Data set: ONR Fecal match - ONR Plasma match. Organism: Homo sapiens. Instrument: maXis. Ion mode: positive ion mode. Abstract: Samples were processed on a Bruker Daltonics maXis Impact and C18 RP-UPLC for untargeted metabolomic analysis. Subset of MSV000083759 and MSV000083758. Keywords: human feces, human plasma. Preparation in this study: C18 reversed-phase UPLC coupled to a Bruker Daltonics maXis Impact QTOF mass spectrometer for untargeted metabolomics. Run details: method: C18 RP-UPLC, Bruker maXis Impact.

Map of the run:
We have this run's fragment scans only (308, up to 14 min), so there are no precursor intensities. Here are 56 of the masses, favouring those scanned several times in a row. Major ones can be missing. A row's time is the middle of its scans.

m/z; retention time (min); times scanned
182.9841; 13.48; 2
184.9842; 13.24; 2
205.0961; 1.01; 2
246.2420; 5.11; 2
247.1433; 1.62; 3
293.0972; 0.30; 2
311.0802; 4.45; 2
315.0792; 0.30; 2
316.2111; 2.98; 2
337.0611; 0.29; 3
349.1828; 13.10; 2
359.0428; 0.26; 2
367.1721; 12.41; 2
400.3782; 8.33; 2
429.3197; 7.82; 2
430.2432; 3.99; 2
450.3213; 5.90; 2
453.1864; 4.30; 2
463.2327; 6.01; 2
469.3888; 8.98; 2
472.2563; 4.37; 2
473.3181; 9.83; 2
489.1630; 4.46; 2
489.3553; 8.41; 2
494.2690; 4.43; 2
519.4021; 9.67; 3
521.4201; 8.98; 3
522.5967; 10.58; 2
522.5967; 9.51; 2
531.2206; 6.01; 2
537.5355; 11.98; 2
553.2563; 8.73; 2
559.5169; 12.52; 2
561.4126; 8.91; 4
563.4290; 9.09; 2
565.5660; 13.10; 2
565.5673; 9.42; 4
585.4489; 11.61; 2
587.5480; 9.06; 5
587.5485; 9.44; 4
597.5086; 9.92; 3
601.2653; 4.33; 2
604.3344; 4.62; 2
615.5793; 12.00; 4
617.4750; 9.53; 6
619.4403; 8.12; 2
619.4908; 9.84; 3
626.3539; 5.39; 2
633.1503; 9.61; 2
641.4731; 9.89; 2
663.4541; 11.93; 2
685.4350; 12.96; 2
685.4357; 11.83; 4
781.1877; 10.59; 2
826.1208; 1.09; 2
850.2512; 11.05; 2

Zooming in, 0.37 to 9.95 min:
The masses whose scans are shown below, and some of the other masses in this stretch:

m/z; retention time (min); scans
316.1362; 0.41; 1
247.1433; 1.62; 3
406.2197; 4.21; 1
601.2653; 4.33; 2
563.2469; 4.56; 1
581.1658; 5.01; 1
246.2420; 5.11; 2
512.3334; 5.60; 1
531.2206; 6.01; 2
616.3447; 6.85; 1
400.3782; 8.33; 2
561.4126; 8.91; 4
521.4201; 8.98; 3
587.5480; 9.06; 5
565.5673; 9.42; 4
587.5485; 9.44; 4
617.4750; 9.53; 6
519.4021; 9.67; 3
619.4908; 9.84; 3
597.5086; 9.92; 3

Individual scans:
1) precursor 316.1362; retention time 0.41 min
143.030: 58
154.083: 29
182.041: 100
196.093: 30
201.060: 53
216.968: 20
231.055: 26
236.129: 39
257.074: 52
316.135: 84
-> Losses from the precursor: C6H10O5 to 154.083. Fragments: 182.041 C6H9NNaO4+, 154.083 C6H13NNaO2+, 143.030 C4H8NaO4+. [M+Na]+ of C12H23NO7; a weak lead is CC(C)CC(NC(C=O)C(O)C(O)C(O)CO)C(=O)O or something close to it.
Ranked candidates for C12H23NO7 [M+Na]+:
  CC(C)CC(NC(C=O)C(O)C(O)C(O)CO)C(=O)O: 0.31
  CCC(C)C(NC(C=O)C(O)C(O)C(O)CO)C(=O)O (in silico): 0.07
  other: 0.62

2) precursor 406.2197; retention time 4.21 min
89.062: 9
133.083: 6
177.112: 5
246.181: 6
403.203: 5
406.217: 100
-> Best ion formula, uncertain: C22H32NO6+. This spectrum alone may not be enough to confirm it.

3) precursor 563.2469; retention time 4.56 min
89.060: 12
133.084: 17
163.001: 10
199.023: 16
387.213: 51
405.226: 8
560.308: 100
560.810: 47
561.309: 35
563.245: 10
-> Losses from the precursor: C6H8O6 to 387.213. Small ions: 89.060 C4H9O2+. No confident formula. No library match.

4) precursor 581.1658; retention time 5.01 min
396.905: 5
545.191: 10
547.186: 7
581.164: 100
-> Losses from the precursor: HCl to 545.191. Best ion formula, uncertain: C30H31Cl2N4O4+.

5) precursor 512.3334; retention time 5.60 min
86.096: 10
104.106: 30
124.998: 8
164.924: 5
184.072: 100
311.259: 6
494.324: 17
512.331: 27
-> Losses from the precursor: H2O to 494.324. Assigned ions: 494.324 C24H49NO7P+, 124.998 C2H6O4P+, 104.106 C5H14NO+, 86.096 C5H12N+. Tentatively the lipid LPC 16:0;O (C24H50NO8P, [M+H]+).

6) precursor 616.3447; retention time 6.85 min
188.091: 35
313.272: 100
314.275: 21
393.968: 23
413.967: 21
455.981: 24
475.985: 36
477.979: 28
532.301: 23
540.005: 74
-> C27H55NO12P+; most likely C27H54NO12P as [M+H]+. No structure assigned. Some main peaks are unassigned, so the spectrum may be mixed.

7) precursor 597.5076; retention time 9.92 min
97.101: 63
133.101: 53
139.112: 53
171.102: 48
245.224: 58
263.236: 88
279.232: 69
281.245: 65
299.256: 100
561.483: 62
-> Losses from the precursor: 2 H2O to 561.483. Peaks explained: 299.256 C18H35O3+, 279.232 C18H31O2+, 263.236 C18H31O+. Best ion formula, uncertain: C36H69O6+.

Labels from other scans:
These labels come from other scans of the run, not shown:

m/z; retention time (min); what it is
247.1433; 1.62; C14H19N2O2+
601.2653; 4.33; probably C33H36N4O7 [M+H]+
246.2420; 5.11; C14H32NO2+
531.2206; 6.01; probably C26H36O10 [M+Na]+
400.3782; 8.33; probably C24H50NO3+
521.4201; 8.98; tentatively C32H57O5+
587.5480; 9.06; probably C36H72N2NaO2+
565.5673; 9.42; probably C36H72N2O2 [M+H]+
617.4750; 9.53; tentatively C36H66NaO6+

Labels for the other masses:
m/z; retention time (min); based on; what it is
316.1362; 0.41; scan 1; tentatively CC(C)CC(NC(C=O)C(O)C(O)C(O)CO)C(=O)O or an isomer, C12H23NO7 [M+Na]+
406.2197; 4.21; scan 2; tentatively C22H32NO6+, in a PEG-type series, so probably a contaminant
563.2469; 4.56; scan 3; unassigned
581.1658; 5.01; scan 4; tentatively C30H31Cl2N4O4+
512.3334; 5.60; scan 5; tentatively LPC 16:0;O, C24H50NO8P [M+H]+
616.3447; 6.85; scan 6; probably C27H54NO12P [M+H]+ (the spectrum may be mixed)
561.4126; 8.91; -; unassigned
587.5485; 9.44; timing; probably [M+Na]+ of the molecule that gives 565.5673 (C36H72N2O2)
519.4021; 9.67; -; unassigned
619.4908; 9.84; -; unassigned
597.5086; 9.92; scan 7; tentatively C36H69O6+

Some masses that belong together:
- At 9.42 min, 2 masses probably come from one molecule, C36H72N2O2: 565.5673 [M+H]+ and 587.5485 [M+Na]+.